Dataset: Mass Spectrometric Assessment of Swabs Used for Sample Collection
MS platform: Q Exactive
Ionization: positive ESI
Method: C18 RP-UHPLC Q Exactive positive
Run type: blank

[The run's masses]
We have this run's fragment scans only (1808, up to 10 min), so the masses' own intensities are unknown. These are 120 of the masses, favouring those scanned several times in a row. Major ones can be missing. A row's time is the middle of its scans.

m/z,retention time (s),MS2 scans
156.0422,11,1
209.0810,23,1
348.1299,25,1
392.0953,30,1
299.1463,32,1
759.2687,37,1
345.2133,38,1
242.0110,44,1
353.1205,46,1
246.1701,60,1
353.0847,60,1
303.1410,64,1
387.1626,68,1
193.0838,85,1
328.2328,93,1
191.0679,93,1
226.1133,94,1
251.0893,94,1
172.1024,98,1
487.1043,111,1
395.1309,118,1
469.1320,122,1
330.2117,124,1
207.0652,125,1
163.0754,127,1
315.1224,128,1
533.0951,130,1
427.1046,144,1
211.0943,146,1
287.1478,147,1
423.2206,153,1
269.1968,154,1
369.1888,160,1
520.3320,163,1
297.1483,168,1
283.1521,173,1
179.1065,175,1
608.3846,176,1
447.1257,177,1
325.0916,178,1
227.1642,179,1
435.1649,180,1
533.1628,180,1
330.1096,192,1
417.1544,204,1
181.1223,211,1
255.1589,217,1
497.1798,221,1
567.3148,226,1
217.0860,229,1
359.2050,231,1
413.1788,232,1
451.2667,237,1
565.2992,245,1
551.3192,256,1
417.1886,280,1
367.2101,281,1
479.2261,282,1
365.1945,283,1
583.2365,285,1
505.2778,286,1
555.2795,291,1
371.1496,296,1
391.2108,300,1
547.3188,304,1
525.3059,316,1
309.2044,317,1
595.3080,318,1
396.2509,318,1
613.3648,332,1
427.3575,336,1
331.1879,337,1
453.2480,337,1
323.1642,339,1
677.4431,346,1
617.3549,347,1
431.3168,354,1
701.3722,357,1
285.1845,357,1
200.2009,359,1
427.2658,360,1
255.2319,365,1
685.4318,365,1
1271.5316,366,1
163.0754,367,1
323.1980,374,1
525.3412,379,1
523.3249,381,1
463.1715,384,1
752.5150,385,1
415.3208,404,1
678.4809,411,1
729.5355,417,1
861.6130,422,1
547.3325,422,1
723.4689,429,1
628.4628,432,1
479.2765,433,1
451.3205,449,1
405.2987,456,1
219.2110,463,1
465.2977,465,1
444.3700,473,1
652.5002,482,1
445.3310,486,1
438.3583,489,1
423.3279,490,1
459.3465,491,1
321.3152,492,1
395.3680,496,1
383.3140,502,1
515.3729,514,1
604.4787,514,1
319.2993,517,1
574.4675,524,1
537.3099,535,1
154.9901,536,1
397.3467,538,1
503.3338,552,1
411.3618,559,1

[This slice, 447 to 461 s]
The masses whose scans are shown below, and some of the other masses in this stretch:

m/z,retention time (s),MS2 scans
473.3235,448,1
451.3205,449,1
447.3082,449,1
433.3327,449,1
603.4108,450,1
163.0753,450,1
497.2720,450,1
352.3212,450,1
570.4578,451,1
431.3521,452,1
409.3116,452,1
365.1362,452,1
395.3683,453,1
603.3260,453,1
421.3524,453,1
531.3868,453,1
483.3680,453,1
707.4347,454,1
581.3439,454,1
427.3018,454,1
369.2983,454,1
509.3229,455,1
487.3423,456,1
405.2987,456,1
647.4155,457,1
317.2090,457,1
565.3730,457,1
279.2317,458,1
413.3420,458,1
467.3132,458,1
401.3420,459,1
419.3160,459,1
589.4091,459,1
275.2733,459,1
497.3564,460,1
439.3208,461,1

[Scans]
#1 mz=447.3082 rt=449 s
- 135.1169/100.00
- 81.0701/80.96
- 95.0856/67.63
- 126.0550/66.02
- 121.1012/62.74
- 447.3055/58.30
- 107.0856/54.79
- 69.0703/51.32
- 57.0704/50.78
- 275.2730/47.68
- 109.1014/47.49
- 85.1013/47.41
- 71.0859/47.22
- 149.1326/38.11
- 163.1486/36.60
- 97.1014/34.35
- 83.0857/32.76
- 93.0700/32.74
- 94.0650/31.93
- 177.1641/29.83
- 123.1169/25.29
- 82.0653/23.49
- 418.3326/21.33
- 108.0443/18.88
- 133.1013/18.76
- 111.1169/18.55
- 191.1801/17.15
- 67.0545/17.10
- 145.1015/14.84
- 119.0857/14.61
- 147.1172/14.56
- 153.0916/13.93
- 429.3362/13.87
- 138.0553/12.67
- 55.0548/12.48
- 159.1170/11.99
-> Small ions: 163.1486 C12H19+, 159.1170 C12H15+, 153.0916 C9H13O2+, 149.1326 C11H17+, 147.1172 C11H15+, 145.1015 C11H13+, 138.0553 C7H8NO2+, 135.1169 C10H15+, 133.1013 C10H13+, 126.0550 C6H8NO2+, 123.1169 C9H15+, 119.0857 C9H11+, 111.1169 C8H15+, 109.1014 C8H13+, 108.0443 C6H6NO+, 107.0856 C8H11+, 97.1014 C7H13+, 95.0856 C7H11+, 94.0650 C6H8N+, 93.0700 C7H9+, 85.1013 C6H13+, 83.0857 C6H11+, 82.0653 C5H8N+, 81.0701 C6H9+, 71.0859 C5H11+, 69.0703 C5H9+, 67.0545 C5H7+, 57.0704 C4H9+, 55.0548 C4H7+.

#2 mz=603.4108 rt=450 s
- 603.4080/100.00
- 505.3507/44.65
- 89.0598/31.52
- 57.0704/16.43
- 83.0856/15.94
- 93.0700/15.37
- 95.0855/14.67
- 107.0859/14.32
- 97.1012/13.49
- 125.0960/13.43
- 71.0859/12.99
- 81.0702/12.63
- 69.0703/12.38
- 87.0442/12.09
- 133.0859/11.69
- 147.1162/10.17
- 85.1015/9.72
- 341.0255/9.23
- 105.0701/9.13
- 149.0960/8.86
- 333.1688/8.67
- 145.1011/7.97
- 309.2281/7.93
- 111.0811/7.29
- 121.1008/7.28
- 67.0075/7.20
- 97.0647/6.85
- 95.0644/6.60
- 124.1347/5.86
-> Small ions: 149.0960 C10H13O+, 145.1011 C11H13+, 133.0859 C6H13O3+, 111.0811 C7H11O+, 107.0859 C8H11+, 105.0701 C8H9+, 97.1012 C7H13+, 97.0647 C6H9O+, 95.0855 C7H11+, 93.0700 C7H9+, 89.0598 C4H9O2+, 87.0442 C4H7O2+, 85.1015 C6H13+, 83.0856 C6H11+, 81.0702 C6H9+, 71.0859 C5H11+, 69.0703 C5H9+, 57.0704 C4H9+.

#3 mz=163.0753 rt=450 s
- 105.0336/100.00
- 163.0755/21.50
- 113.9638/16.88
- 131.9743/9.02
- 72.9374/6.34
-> Ion formula C10H11O2+; adduct and structure open.
Peaks: 163.0755: C10H11O2+ precursor; 105.0336: C7H5O+ loss of C3H6O

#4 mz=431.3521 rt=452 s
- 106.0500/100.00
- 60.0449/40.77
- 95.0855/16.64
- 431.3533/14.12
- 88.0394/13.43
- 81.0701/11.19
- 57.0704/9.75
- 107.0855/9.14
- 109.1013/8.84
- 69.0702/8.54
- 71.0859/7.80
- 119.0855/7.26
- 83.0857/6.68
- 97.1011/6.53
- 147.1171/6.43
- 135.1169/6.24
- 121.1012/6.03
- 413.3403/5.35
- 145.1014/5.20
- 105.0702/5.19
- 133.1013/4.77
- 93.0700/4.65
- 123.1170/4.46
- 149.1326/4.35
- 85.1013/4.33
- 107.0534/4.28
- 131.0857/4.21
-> Tentative composition C28H47O3+. Another ion of the same compound would help confirm this. Some main peaks are unassigned, so the spectrum may be mixed.

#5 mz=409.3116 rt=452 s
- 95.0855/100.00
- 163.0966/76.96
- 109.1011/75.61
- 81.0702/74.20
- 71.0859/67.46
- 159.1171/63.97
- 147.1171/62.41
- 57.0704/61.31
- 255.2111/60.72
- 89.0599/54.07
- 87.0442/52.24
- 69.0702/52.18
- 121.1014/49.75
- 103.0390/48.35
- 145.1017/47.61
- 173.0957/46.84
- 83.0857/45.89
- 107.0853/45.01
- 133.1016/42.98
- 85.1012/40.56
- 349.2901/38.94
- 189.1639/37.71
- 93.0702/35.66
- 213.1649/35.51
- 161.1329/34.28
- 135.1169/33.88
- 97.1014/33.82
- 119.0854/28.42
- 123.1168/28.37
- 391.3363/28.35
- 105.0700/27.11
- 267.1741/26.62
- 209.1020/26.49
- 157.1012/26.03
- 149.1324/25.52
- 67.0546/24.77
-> Neutral losses: C2H4O2 to 349.2901. Small ions: 163.0966 C7H15O4+, 161.1329 C12H17+, 159.1171 C12H15+, 157.1012 C12H13+, 149.1324 C11H17+, 147.1171 C11H15+, 145.1017 C11H13+, 135.1169 C10H15+, 133.1016 C10H13+, 123.1168 C9H15+, 119.0854 C9H11+, 109.1011 C8H13+, 107.0853 C8H11+, 105.0700 C8H9+, 103.0390 C4H7O3+, 97.1014 C7H13+, 95.0855 C7H11+, 93.0702 C7H9+, 89.0599 C4H9O2+, 87.0442 C4H7O2+, 85.1012 C6H13+, 83.0857 C6H11+, 81.0702 C6H9+, 71.0859 C5H11+, 69.0702 C5H9+, 67.0546 C5H7+, 57.0704 C4H9+.

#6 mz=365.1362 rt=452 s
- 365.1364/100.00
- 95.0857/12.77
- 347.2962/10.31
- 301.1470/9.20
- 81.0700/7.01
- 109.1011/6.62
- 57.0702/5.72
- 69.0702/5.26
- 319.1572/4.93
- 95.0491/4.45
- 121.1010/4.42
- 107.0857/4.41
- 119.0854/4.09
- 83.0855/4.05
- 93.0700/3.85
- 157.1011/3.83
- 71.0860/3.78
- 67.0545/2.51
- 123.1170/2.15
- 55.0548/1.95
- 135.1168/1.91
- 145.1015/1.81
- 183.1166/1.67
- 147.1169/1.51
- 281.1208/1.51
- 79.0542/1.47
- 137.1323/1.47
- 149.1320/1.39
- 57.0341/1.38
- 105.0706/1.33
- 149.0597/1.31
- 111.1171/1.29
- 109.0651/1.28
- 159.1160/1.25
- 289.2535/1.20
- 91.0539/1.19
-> Likely formula C20H22O5 ([M+Na]+, ion C20H22NaO5+).
Peaks: 365.1364: C20H22NaO5+ precursor; 183.1166: C14H15+ loss of C6H7NaO5; 159.1160: C12H15+; 157.1011: C12H13+; 149.1320: C11H17+; 149.0597: C9H9O2+; 147.1169: C11H15+; 145.1015: C11H13+; 137.1323: C10H17+; 135.1168: C10H15+; 123.1170: C9H15+; 119.0854: C9H11+; 111.1171: C8H15+; 109.1011: C8H13+; 109.0651: C7H9O+; 107.0857: C8H11+; 105.0706: C8H9+; 95.0857: C7H11+; 95.0491: C6H7O+; 93.0700: C7H9+; 91.0539: C7H7+; 83.0855: C6H11+; 81.0700: C6H9+; 79.0542: C6H7+; 71.0860: C5H11+; 69.0702: C5H9+; 67.0545: C5H7+; 57.0702: C4H9+; 57.0341: C3H5O+; 55.0548: C4H7+

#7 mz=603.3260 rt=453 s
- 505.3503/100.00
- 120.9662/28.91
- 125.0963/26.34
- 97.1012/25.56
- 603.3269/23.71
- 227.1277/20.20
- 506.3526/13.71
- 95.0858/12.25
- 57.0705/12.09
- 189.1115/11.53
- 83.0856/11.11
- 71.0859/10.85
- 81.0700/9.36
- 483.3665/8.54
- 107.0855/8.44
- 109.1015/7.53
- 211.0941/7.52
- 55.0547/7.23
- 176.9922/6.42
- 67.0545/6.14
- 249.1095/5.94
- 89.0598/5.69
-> Likely the lipid PA 25:1;O2 (C28H53O10P, [M+Na]+). Another ion of the same compound would help confirm this.
Peaks: 603.3269: C28H53NaO10P+ precursor; 505.3503: C28H50NaO6+ loss of H3PO4; 483.3665: C26H52NaO6+ loss of C2HO4P; 249.1095: C12H18NaO4+; 227.1277: C12H19O4+; 211.0941: C9H16NaO4+; 189.1115: C9H17O4+; 176.9922: C3H7NaO5P+; 109.1015: C8H13+; 107.0855: C8H11+; 97.1012: C7H13+; 95.0858: C7H11+; 89.0598: C4H9O2+; 83.0856: C6H11+; 81.0700: C6H9+; 71.0859: C5H11+; 67.0545: C5H7+; 57.0705: C4H9+; 55.0547: C4H7+

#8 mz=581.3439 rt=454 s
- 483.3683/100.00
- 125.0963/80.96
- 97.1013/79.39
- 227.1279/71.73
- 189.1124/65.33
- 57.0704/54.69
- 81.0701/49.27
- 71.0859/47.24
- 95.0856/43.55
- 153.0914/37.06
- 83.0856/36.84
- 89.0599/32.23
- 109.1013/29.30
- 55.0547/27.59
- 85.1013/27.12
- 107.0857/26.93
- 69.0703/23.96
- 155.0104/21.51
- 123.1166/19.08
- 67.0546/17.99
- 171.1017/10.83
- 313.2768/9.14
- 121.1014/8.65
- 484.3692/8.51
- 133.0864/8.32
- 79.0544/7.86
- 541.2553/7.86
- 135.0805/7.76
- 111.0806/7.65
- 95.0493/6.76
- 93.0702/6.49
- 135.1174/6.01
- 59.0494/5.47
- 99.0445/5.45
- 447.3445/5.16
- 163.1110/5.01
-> Comes out with scan 7, and the two masses fit one molecule, C28H53O10P, as [M+Na]+ there and [M+H]+ here. Likely the lipid PA 25:1;O2 (C28H53O10P, [M+H]+).
Peaks: 483.3683: C28H51O6+ loss of H3PO4; 227.1279: C12H19O4+; 189.1124: C9H17O4+; 171.1017: C9H15O3+; 163.1110: C11H15O+; 155.0104: C3H8O5P+; 153.0914: C9H13O2+; 135.1174: C10H15+; 135.0805: C9H11O+; 133.0864: C6H13O3+; 123.1166: C9H15+; 111.0806: C7H11O+; 109.1013: C8H13+; 107.0857: C8H11+; 99.0445: C5H7O2+; 97.1013: C7H13+; 95.0856: C7H11+; 95.0493: C6H7O+; 93.0702: C7H9+; 89.0599: C4H9O2+; 85.1013: C6H13+; 83.0856: C6H11+; 81.0701: C6H9+; 79.0544: C6H7+; 71.0859: C5H11+; 69.0703: C5H9+; 67.0546: C5H7+; 59.0494: C3H7O+; 57.0704: C4H9+; 55.0547: C4H7+

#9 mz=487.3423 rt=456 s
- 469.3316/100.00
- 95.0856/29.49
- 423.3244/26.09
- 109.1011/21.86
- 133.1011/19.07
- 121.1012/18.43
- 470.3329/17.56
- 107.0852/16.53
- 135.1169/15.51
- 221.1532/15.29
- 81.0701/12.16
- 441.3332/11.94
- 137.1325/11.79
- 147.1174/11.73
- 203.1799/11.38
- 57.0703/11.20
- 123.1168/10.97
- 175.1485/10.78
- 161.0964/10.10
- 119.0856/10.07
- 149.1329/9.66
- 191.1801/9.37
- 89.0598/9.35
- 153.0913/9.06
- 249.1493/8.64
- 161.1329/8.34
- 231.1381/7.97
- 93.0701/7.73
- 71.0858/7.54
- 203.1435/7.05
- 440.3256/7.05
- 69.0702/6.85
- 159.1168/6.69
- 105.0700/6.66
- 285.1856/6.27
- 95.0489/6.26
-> Likely formula C30H46O5 ([M+H]+, ion C30H47O5+). A better scan would help confirm this.
Peaks: 469.3316: C30H45O4+ loss of H2O; 423.3244: C29H43O2+ loss of CH2O2 + H2O; 285.1856: C19H25O2+; 249.1493: C15H21O3+; 231.1381: C15H19O2+; 221.1532: C14H21O2+; 203.1799: C15H23+; 203.1435: C14H19O+; 191.1801: C14H23+; 175.1485: C13H19+; 161.1329: C12H17+; 161.0964: C11H13O+; 159.1168: C12H15+; 153.0913: C9H13O2+; 149.1329: C11H17+; 147.1174: C11H15+; 137.1325: C10H17+; 135.1169: C10H15+; 133.1011: C10H13+; 123.1168: C9H15+; 119.0856: C9H11+; 109.1011: C8H13+; 107.0852: C8H11+; 105.0700: C8H9+; 95.0856: C7H11+; 95.0489: C6H7O+; 93.0701: C7H9+; 81.0701: C6H9+; 71.0858: C5H11+; 69.0702: C5H9+; 57.0703: C4H9+

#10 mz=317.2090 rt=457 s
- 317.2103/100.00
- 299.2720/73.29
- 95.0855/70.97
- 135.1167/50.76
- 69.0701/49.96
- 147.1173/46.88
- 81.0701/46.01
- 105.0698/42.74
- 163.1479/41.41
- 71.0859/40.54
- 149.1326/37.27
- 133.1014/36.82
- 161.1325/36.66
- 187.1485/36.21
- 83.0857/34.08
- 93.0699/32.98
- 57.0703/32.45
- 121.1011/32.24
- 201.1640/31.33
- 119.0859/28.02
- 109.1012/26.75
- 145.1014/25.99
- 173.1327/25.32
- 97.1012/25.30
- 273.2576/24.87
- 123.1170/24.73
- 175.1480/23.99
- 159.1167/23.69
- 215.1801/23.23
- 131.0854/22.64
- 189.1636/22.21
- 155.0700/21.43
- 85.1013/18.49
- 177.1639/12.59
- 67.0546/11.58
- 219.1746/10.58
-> Small ions: 163.1479 C12H19+, 161.1325 C12H17+, 159.1167 C12H15+, 149.1326 C11H17+, 147.1173 C11H15+, 135.1167 C10H15+, 133.1014 C10H13+, 123.1170 C9H15+, 119.0859 C9H11+, 109.1012 C8H13+, 105.0698 C8H9+, 97.1012 C7H13+, 95.0855 C7H11+, 93.0699 C7H9+, 85.1013 C6H13+, 83.0857 C6H11+, 81.0701 C6H9+, 71.0859 C5H11+, 69.0701 C5H9+, 67.0546 C5H7+, 57.0703 C4H9+.

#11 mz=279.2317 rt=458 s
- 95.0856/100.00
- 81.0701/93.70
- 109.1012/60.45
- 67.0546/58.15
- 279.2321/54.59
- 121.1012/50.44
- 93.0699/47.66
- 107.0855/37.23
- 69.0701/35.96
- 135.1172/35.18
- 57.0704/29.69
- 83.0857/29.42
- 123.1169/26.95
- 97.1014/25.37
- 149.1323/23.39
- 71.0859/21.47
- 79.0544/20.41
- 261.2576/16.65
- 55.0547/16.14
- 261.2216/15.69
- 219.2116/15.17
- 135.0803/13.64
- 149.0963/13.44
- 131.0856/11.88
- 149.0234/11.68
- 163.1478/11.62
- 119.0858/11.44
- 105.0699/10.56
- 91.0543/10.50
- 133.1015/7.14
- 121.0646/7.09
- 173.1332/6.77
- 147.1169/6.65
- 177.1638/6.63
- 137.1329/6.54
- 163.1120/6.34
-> Ion formula C18H31O2+; adduct and structure open.
Peaks: 279.2321: C18H31O2+ precursor; 261.2216: C18H29O+ loss of H2O; 219.2116: C16H27+ loss of C2H4O2; 177.1638: C13H21+ loss of C5H10O2; 163.1478: C12H19+ loss of C6H12O2; 163.1120: C11H15O+ loss of C7H16O; 149.1323: C11H17+ loss of C7H14O2; 149.0963: C10H13O+ loss of C8H18O; 147.1169: C11H15+ loss of C7H16O2; 137.1329: C10H17+ loss of C8H14O2; 135.1172: C10H15+ loss of C8H16O2; 135.0803: C9H11O+ loss of C9H20O; 133.1015: C10H13+ loss of C8H18O2; 131.0856: C10H11+; 123.1169: C9H15+ loss of C9H16O2; 121.0646: C8H9O+ loss of C10H22O; 119.0858: C9H11+ loss of C9H20O2; 109.1012: C8H13+ loss of C10H18O2; 107.0855: C8H11+ loss of C10H20O2; 105.0699: C8H9+ loss of C10H22O2; 97.1014: C7H13+ loss of C11H18O2; 95.0856: C7H11+ loss of C11H20O2; 93.0699: C7H9+ loss of C11H22O2; 91.0543: C7H7+ loss of C11H24O2; 83.0857: C6H11+ loss of C12H20O2; 81.0701: C6H9+ loss of C12H22O2; 79.0544: C6H7+; 71.0859: C5H11+; 69.0701: C5H9+; 67.0546: C5H7+; 57.0704: C4H9+; 55.0547: C4H7+

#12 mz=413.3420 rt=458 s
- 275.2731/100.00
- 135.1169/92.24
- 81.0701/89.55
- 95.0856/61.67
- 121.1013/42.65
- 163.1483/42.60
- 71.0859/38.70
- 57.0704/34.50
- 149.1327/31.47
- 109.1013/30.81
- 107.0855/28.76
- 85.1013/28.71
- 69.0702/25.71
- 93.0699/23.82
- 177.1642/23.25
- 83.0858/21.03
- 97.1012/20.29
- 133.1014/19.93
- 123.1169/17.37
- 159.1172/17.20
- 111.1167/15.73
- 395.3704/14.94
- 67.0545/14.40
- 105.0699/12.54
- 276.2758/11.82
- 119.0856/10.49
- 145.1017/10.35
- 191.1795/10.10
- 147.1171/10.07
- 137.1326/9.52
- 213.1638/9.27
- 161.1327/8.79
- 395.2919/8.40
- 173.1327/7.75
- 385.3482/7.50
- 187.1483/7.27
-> Ion formula C28H45O2+; adduct and structure open.
Peaks: 385.3482: C27H45O+ loss of CO; 275.2731: C20H35+ loss of C8H10O2; 213.1638: C16H21+; 191.1795: C14H23+; 187.1483: C14H19+; 177.1642: C13H21+; 173.1327: C13H17+; 163.1483: C12H19+; 161.1327: C12H17+; 159.1172: C12H15+; 149.1327: C11H17+; 147.1171: C11H15+; 145.1017: C11H13+; 137.1326: C10H17+; 135.1169: C10H15+; 133.1014: C10H13+; 123.1169: C9H15+; 119.0856: C9H11+; 111.1167: C8H15+; 109.1013: C8H13+; 107.0855: C8H11+; 105.0699: C8H9+; 97.1012: C7H13+; 95.0856: C7H11+; 93.0699: C7H9+; 85.1013: C6H13+; 83.0858: C6H11+; 81.0701: C6H9+; 71.0859: C5H11+; 69.0702: C5H9+; 67.0545: C5H7+; 57.0704: C4H9+

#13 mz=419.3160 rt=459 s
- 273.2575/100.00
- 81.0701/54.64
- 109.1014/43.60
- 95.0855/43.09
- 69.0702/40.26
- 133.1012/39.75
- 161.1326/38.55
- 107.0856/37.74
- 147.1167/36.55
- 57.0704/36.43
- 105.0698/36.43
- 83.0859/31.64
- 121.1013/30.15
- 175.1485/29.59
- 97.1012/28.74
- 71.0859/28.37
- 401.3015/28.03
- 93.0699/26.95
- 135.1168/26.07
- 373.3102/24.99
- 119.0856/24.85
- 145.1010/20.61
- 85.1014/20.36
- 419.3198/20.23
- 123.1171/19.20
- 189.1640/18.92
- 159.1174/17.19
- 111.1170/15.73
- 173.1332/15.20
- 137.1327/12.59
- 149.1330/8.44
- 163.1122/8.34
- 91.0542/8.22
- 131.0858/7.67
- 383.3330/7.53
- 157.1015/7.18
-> Tentative composition C26H43O4+.
Peaks: 419.3198: C26H43O4+ precursor; 373.3102: C25H41O2+ loss of CH2O2; 273.2575: C20H33+ loss of C6H10O4; 189.1640: C14H21+; 175.1485: C13H19+; 173.1332: C13H17+; 163.1122: C11H15O+; 161.1326: C12H17+; 159.1174: C12H15+; 157.1015: C12H13+; 149.1330: C11H17+; 147.1167: C11H15+; 145.1010: C11H13+; 137.1327: C10H17+; 135.1168: C10H15+; 133.1012: C10H13+; 131.0858: C10H11+; 123.1171: C9H15+; 119.0856: C9H11+; 111.1170: C8H15+; 109.1014: C8H13+; 107.0856: C8H11+; 105.0698: C8H9+; 97.1012: C7H13+; 95.0855: C7H11+; 93.0699: C7H9+; 91.0542: C7H7+; 85.1014: C6H13+; 83.0859: C6H11+; 81.0701: C6H9+; 71.0859: C5H11+; 69.0702: C5H9+; 57.0704: C4H9+

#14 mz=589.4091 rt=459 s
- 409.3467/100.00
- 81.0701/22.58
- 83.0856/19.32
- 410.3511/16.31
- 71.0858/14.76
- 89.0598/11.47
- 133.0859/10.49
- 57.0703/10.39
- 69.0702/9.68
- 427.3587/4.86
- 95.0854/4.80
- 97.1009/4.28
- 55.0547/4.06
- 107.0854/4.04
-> Tentatively CCC(C=CC(C)C1CCC2C3C(=O)C=C4CC(OC5OC(CO)C(O)C(O)C5O)CCC4(C)C3CCC12C)C(C)C or a related isomer (C35H56O7, [M+H]+).
Peaks: 427.3587: C29H47O2+ loss of C6H10O5; 409.3467: C29H45O+ loss of C6H12O6; 107.0854: C8H11+; 97.1009: C7H13+; 95.0854: C7H11+; 83.0856: C6H11+; 81.0701: C6H9+; 71.0858: C5H11+; 69.0702: C5H9+; 57.0703: C4H9+; 55.0547: C4H7+
Candidates for C35H56O7 [M+H]+, with the chance of each: 40% CCC(C=CC(C)C1CCC2C3C(=O)C=C4CC(OC5OC(CO)C(O)C(O)C5O)CCC4(C)C3CCC12C)C(C)C; 5% COC12CC=C3C(=CCC4(C)C3CCC4C(C)C=CC(C)C(C)C)C1(C)CCC(OC1OC(CO)C(O)C(O)C1O)C2; 55% not listed

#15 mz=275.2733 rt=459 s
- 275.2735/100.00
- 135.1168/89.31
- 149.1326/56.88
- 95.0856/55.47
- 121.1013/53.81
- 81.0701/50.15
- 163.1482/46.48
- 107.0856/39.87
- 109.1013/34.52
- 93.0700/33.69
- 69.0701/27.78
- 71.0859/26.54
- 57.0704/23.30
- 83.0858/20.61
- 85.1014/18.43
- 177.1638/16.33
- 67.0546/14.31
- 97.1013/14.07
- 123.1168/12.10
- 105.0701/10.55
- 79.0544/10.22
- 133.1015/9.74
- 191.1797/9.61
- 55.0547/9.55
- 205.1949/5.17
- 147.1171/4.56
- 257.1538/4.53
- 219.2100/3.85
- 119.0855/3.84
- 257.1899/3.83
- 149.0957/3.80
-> Ion formula C20H35+; adduct and structure open.
Peaks: 275.2735: C20H35+ precursor; 219.2100: C16H27+ loss of C4H8; 205.1949: C15H25+ loss of C5H10; 191.1797: C14H23+ loss of C6H12; 177.1638: C13H21+ loss of C7H14; 163.1482: C12H19+ loss of C8H16; 149.1326: C11H17+ loss of C9H18; 147.1171: C11H15+ loss of C9H20; 135.1168: C10H15+ loss of C10H20; 133.1015: C10H13+ loss of C10H22; 123.1168: C9H15+ loss of C11H20; 119.0855: C9H11+ loss of C11H24; 109.1013: C8H13+ loss of C12H22; 107.0856: C8H11+ loss of C12H24; 105.0701: C8H9+ loss of C12H26; 97.1013: C7H13+ loss of C13H22; 95.0856: C7H11+ loss of C13H24; 93.0700: C7H9+ loss of C13H26; 85.1014: C6H13+ loss of C14H22; 83.0858: C6H11+ loss of C14H24; 81.0701: C6H9+ loss of C14H26; 79.0544: C6H7+ loss of C14H28; 71.0859: C5H11+; 69.0701: C5H9+; 67.0546: C5H7+; 57.0704: C4H9+; 55.0547: C4H7+

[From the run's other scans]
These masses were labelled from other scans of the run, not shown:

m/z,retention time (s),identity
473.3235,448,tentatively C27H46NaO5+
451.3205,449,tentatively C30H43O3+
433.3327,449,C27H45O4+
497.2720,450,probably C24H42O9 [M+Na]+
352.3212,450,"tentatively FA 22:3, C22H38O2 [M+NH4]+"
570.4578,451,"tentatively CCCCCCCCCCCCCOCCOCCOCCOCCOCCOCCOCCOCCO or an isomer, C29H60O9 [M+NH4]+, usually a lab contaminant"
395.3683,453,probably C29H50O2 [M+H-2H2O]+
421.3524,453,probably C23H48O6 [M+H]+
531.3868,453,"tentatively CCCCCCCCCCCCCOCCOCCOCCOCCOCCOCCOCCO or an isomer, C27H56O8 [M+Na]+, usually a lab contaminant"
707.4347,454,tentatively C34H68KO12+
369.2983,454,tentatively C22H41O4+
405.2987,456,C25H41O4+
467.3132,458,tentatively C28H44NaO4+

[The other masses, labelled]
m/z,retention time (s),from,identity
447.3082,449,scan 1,unknown
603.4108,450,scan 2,unknown
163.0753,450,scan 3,C10H11O2+
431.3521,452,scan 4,tentatively C28H47O3+ (the spectrum may be mixed)
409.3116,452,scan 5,unknown
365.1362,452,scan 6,probably C20H22O5 [M+Na]+
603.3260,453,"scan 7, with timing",probably [M+Na]+ of the molecule that gives 581.3439 (likely PA 25:1;O2)
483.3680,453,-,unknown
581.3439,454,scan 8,"likely PA 25:1;O2, C28H53O10P [M+H]+"
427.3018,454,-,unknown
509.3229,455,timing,probably [M+Na]+ of the molecule that gives 487.3423 (C30H46O5)
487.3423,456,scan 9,probably C30H46O5 [M+H]+
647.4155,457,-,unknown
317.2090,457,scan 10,unknown
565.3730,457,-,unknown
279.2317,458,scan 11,C18H31O2+
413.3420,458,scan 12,C28H45O2+
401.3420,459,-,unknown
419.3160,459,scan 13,tentatively C26H43O4+
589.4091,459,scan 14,"tentatively CCC(C=CC(C)C1CCC2C3C(=O)C=C4CC(OC5OC(CO)C(O)C(O)C5O)CCC4(C)C3CCC12C)C(C)C or an isomer, C35H56O7 [M+H]+"
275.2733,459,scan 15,C20H35+
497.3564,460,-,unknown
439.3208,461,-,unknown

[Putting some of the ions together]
- At 454 s, 2 masses probably come from one molecule, likely PA 25:1;O2 (C28H53O10P): 581.3439 [M+H]+ and 603.3260 [M+Na]+.
- At 456 s, 2 masses probably come from one molecule, C30H46O5: 487.3423 [M+H]+ and 509.3229 [M+Na]+.